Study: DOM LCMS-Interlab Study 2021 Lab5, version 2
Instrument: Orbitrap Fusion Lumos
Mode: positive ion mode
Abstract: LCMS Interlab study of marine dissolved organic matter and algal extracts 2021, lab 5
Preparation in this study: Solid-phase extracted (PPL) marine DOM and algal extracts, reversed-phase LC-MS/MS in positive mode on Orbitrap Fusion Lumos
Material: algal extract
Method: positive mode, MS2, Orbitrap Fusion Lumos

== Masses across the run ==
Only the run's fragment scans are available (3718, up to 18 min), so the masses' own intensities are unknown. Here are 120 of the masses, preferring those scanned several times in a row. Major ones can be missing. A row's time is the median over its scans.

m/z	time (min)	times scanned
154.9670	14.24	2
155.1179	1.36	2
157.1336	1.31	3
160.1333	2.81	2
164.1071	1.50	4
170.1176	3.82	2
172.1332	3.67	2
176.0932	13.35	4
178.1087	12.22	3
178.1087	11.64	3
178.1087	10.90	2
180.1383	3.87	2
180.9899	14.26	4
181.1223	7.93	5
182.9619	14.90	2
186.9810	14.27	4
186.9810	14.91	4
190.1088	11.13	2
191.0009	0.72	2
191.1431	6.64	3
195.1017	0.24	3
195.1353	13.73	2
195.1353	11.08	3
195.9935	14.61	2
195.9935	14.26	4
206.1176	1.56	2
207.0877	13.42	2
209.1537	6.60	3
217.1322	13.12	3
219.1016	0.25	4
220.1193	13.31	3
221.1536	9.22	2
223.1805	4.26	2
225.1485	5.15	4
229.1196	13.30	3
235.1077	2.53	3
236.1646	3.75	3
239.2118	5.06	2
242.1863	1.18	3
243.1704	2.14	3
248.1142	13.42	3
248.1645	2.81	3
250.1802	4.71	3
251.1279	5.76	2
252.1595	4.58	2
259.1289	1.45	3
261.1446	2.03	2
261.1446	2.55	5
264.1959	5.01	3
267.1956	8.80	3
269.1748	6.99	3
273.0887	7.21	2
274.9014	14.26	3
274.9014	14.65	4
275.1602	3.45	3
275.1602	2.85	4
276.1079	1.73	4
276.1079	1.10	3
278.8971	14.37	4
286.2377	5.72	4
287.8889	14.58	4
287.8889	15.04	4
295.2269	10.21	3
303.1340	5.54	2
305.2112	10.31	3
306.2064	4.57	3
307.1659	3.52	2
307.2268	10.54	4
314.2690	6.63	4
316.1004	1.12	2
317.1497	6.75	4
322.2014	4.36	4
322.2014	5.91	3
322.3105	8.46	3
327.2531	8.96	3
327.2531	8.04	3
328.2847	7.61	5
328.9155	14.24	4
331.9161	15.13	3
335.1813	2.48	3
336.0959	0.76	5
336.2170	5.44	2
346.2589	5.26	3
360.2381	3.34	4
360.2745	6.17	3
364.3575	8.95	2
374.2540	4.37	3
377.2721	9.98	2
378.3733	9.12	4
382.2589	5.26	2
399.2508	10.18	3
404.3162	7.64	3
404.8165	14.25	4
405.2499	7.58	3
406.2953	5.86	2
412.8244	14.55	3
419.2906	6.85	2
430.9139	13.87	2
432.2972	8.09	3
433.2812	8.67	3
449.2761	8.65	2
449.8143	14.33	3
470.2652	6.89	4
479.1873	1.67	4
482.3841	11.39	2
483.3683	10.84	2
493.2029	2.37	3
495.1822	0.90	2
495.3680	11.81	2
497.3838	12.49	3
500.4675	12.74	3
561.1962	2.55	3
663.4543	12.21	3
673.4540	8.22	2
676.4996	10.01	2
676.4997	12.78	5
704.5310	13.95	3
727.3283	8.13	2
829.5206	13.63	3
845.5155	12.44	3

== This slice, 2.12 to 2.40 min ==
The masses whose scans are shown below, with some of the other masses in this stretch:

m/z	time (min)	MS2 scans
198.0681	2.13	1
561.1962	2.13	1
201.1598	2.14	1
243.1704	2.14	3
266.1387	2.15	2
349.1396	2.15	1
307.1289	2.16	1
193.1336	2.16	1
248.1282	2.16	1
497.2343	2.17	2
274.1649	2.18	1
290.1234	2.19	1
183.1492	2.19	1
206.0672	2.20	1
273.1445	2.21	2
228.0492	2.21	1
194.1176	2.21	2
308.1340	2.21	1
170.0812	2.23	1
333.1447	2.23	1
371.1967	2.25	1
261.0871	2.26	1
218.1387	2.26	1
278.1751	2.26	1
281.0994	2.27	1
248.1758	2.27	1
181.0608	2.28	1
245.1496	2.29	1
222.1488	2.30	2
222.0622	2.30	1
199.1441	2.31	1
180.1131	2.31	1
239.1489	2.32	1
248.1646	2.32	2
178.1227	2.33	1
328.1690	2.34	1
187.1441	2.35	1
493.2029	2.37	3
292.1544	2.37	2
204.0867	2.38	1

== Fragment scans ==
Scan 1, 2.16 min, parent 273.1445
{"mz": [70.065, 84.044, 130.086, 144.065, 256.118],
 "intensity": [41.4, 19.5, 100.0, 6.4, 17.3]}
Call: Ion C12H21N2O5+, likely [M+H]+ of C12H20N2O5; structure open.
Candidates for C12H20N2O5 [M+H]+, with the chance of each:
COC(=O)C(N)CCC(=O)N1CCCC1C(=O)OC (in silico), p=17%
none of these, p=83%

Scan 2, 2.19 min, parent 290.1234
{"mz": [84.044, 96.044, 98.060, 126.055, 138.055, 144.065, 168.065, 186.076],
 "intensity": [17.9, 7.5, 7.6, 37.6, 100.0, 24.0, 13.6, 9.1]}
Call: The ion is C12H20NO7+. Class: Organooxygen compounds.

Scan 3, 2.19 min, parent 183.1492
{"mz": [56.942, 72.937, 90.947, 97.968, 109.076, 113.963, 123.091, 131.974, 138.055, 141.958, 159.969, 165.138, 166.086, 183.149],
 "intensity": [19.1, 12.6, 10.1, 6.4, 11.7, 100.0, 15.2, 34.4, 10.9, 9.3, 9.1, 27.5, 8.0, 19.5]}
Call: Peaks explained: 165.138 C10H17N2+, 123.091 C7H11N2+, 109.076 C6H9N2+. Best ion formula, uncertain: C10H19N2O+. Much of the strong signal is not assigned to this ion.

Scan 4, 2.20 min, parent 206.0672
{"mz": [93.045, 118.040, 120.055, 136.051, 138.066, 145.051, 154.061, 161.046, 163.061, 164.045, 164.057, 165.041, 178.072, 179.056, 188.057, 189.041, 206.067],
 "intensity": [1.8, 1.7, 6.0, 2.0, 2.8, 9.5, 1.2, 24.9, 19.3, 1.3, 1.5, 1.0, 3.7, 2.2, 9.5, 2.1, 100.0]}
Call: Level 3: related to the [M+H]+ ion of a known compound, CCC(=O)c1cnc2[nH]c(N)nc(=O)c2n1, with -CH2 (-14.0157 Da). 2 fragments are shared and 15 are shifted. Likely C8H7N5O2, observed as [M+H]+. The formula is firmer than the structure.

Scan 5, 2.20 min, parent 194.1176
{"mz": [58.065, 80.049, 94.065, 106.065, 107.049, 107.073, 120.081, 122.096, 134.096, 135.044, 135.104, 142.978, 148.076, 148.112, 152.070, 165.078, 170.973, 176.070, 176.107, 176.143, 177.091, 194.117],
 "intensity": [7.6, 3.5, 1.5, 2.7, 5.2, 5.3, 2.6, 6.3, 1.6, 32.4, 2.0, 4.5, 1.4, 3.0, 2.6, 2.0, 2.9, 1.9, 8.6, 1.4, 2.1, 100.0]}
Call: Ion C11H16NO2+, likely [M+H]+ of C11H15NO2; structure open.

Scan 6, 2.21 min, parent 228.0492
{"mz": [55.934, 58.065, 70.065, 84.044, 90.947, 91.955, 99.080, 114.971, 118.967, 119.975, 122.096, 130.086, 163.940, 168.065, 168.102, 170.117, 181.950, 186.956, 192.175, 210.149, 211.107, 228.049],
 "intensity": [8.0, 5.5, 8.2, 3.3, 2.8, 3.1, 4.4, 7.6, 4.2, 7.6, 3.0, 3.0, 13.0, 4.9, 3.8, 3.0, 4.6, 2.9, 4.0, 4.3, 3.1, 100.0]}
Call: Comes out with scan 4, and together they fit one molecule, C8H7N5O2, as [M+H]+ there and [M+Na]+ here. So this ion is probably C8H7N5NaO2+.

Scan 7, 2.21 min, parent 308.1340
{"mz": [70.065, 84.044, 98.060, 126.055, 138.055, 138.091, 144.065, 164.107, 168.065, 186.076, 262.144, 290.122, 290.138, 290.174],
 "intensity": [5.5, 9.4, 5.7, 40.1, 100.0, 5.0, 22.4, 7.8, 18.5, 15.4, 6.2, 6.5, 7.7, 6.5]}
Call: Assigned product ions: 138.055 C7H8NO2+, 126.055 C6H8NO2+. Ion C12H22NO8+, likely [M+H]+ of C12H21NO8; structure open. Class: Organooxygen compounds.
Candidates for C12H21NO8 [M+H]+, with the chance of each:
COC1OC(CO)C(O)C(OC(C)C(=O)O)C1NC(C)=O, p=47%
none of these, p=53%

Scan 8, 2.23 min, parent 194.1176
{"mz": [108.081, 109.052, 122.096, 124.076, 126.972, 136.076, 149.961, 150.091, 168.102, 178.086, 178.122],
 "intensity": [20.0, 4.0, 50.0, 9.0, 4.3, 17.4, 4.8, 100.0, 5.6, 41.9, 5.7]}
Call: The ion is C11H16NO2+.

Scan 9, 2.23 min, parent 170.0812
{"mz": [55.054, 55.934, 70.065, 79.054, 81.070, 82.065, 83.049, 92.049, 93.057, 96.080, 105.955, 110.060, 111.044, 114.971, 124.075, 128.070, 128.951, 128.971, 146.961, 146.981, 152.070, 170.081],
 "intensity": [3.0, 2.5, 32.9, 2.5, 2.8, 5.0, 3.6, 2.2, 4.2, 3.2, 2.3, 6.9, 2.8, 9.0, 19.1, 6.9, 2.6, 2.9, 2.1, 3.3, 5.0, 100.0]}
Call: The ion is C8H12NO3+.

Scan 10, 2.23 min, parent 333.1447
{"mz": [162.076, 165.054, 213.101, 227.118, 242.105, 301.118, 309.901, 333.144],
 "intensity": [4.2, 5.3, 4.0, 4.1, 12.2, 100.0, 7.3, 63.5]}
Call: Assigned ions: 301.118 C16H17N2O4+, 213.101 C13H13N2O+, 165.054 C9H9O3+, 162.076 C6H12NO4+. Ion C17H21N2O5+, likely [M+H]+ of C17H20N2O5; structure open.

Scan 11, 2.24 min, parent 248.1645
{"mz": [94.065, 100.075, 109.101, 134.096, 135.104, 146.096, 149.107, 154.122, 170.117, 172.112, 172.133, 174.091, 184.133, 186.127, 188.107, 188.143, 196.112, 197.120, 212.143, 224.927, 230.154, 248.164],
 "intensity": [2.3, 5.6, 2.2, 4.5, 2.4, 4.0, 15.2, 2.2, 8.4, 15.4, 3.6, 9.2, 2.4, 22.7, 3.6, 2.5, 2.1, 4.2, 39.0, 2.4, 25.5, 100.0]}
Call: Peaks explained: 230.154 C15H20NO+, 212.143 C15H18N+, 186.127 C13H16N+. Ion C15H22NO2+, likely [M+H]+ of C15H21NO2; structure open.

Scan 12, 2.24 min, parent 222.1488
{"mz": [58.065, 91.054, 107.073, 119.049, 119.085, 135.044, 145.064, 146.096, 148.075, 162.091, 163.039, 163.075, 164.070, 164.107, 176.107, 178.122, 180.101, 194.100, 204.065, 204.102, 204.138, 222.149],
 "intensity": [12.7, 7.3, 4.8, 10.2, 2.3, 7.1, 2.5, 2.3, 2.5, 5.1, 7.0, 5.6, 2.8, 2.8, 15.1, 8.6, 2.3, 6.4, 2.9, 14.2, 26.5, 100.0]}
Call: The ion is C13H20NO2+.

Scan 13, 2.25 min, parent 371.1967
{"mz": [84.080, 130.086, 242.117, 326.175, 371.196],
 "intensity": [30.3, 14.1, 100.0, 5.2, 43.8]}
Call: The ion is C21H27N2O4+.

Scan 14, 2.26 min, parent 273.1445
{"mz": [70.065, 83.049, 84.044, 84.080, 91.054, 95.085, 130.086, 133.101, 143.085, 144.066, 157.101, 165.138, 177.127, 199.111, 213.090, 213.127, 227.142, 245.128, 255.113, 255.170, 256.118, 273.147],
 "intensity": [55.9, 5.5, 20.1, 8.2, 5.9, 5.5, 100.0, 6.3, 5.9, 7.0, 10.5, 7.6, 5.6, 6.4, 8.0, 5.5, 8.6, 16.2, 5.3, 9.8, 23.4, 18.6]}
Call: Ion C12H21N2O5+, likely [M+H]+ of C12H20N2O5; structure open. Class: Carboxylic acids and derivatives.
Candidates for C12H20N2O5 [M+H]+, with the chance of each:
COC(=O)C(N)CCC(=O)N1CCCC1C(=O)OC (in silico), p=17%
none of these, p=83%

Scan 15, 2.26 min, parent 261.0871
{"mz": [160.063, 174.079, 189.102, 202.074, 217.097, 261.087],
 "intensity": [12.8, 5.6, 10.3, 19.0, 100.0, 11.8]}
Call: Peaks explained: 217.097 C12H13N2O2+, 189.102 C11H13N2O+. Ion C13H13N2O4+, likely [M+H]+ of C13H12N2O4; structure open.

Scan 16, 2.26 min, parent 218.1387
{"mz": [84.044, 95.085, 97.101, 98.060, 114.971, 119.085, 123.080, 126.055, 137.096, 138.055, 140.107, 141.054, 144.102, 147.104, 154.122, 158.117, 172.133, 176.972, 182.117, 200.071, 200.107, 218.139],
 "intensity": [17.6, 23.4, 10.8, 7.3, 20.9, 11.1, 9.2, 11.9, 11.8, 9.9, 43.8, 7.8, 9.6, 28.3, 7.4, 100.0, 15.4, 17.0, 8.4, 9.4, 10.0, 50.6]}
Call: Fragments: 158.117 C8H16NO2+, 140.107 C8H14NO+. The ion is C10H20NO4+.

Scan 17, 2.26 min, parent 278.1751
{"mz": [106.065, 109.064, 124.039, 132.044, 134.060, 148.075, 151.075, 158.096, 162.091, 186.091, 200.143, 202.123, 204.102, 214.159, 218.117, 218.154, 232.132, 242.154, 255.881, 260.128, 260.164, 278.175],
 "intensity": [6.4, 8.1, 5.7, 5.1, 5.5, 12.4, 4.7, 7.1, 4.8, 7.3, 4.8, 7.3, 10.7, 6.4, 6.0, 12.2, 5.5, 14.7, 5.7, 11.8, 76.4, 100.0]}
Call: Ion C16H24NO3+, likely [M+H]+ of C16H23NO3; structure open.

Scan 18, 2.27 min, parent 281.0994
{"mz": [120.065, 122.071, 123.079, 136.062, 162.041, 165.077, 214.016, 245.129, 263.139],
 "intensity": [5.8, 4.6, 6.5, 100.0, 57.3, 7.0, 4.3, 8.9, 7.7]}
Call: [M+H]+ of C10H12N6O4; best candidate, uncertain: 3-hydroxy-2-(7H-purin-6-ylcarbamoylamino)butanoic acid, CC(O)C(NC(=O)Nc1ncnc2nc[nH]c12)C(=O)O.
Candidates for C10H12N6O4 [M+H]+, with the chance of each:
3-hydroxy-2-(7H-purin-6-ylcarbamoylamino)butanoic acid, CC(O)C(NC(=O)Nc1ncnc2nc[nH]c12)C(=O)O, p=63%
none of these, p=37%

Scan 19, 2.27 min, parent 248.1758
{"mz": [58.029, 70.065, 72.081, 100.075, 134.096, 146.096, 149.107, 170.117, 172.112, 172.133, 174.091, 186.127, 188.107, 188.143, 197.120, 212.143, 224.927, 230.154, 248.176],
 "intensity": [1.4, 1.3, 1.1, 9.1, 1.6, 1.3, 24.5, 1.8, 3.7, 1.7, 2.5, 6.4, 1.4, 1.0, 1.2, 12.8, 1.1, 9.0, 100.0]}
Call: Best ion formula, uncertain: C14H22N3O+. This ion alone may not settle the call.

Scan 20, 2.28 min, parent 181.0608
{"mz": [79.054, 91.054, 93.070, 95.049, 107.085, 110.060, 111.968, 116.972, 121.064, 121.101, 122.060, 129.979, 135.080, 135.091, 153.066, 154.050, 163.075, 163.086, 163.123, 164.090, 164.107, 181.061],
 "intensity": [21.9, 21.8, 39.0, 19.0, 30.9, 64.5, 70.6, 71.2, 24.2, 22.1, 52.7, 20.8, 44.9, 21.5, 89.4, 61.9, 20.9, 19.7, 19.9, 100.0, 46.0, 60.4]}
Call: Ion C8H9N2O3+, likely [M+H]+ of C8H8N2O3; structure open.

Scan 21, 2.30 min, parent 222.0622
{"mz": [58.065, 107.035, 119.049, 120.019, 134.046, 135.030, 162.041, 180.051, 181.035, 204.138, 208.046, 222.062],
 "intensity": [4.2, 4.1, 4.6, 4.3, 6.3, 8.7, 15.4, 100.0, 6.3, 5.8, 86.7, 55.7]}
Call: [M+H]+ of C8H7N5O3; a weak lead is COC(=O)c1cnc2nc(N)[nH]c(=O)c2n1 or something close to it. Class: Pteridines and derivatives.
Candidates for C8H7N5O3 [M+H]+, with the chance of each:
COC(=O)c1cnc2nc(N)[nH]c(=O)c2n1, p=33%
none of these, p=67%

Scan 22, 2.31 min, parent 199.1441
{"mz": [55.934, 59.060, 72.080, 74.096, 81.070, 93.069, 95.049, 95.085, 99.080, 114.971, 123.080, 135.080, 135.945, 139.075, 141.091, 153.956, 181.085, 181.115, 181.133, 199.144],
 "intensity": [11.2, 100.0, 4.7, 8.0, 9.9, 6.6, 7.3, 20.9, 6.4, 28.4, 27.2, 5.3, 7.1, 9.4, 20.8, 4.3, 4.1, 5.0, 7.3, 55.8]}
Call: The ion is C10H19N2O2+.

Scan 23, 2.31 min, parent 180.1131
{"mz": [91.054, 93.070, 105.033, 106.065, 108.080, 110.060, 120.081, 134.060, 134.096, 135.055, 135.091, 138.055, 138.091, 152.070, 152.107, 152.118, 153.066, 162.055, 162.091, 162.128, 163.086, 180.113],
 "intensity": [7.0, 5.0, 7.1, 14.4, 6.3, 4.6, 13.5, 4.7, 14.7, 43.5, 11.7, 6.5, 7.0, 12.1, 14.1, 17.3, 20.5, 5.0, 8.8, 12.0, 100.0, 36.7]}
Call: Assigned product ions: 163.086 C9H11N2O+, 135.055 C7H7N2O+. The ion is C9H14N3O+.

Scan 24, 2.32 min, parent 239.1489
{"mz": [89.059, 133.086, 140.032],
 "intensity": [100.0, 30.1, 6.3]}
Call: Likely pentaethylene glycol, OCCOCCOCCOCCOCCO (C10H22O6, [M+H]+).
Candidates for C10H22O6 [M+H]+, with the chance of each:
pentaethylene glycol, OCCOCCOCCOCCOCCO, p=84%
none of these, p=16%

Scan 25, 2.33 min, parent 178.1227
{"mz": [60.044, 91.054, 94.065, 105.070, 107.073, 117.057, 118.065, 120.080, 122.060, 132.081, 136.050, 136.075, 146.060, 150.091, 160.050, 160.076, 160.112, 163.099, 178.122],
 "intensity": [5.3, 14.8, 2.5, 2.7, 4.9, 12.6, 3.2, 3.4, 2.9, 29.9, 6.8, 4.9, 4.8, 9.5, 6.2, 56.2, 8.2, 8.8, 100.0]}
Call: The ion is C11H16NO+.

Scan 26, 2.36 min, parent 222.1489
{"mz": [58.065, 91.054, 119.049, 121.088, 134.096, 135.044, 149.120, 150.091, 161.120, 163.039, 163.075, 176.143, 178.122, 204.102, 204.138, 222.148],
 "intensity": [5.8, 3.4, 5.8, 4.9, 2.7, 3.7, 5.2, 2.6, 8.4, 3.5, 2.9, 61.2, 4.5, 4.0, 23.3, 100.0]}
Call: The ion is C13H20NO2+.

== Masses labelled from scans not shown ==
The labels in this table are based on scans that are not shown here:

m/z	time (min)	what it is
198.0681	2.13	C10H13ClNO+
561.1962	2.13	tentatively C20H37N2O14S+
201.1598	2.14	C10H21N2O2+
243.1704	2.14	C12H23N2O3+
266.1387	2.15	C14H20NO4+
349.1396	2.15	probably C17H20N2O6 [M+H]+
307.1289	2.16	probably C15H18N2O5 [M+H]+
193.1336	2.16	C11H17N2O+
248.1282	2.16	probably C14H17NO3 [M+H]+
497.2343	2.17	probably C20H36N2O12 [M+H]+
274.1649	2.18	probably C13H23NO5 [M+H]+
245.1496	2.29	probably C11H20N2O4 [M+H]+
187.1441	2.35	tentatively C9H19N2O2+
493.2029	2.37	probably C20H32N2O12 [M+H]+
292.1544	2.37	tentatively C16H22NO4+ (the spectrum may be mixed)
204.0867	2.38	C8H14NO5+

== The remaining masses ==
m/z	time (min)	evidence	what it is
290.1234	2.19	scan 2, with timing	probably [M+H-H2O]+ of the molecule that gives 308.1340 (C12H21NO8)
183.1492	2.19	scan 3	tentatively C10H19N2O+ (the spectrum may be mixed)
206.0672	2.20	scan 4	probably C8H7N5O2 [M+H]+
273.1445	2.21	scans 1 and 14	probably C12H20N2O5 [M+H]+
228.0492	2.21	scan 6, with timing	probably [M+Na]+ of the molecule that gives 206.0672 (C8H7N5O2)
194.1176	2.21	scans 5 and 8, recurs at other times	probably C11H15NO2 [M+H]+ (perhaps background, or a peak's tail)
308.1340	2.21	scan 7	probably C12H21NO8 [M+H]+
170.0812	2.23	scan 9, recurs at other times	C8H12NO3+ (perhaps background, or a peak's tail)
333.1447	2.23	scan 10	probably C17H20N2O5 [M+H]+
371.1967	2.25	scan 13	C21H27N2O4+
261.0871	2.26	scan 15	probably C13H12N2O4 [M+H]+
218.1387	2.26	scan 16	C10H20NO4+
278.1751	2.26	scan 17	probably C16H23NO3 [M+H]+
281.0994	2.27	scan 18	tentatively 3-hydroxy-2-(7H-purin-6-ylcarbamoylamino)butanoic acid, C10H12N6O4 [M+H]+
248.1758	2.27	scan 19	tentatively C14H22N3O+
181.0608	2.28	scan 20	probably C8H8N2O3 [M+H]+
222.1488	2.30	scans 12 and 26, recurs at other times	C13H20NO2+ (perhaps background, or a peak's tail)
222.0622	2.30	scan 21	tentatively COC(=O)c1cnc2nc(N)[nH]c(=O)c2n1 or an isomer, C8H7N5O3 [M+H]+
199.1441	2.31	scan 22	C10H19N2O2+
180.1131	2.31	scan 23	C9H14N3O+
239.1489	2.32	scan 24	likely pentaethylene glycol, C10H22O6 [M+H]+, usually a lab contaminant
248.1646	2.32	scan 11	probably C15H21NO2 [M+H]+
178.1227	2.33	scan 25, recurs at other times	C11H16NO+ (perhaps background, or a peak's tail)
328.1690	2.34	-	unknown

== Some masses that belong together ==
- At 2.20 min, 2 masses probably come from one molecule, C8H7N5O2: 206.0672 [M+H]+ and 228.0492 [M+Na]+.
- At 2.21 min, 2 masses probably come from one molecule, C12H21NO8: 308.1340 [M+H]+ and 290.1234 [M+H-H2O]+.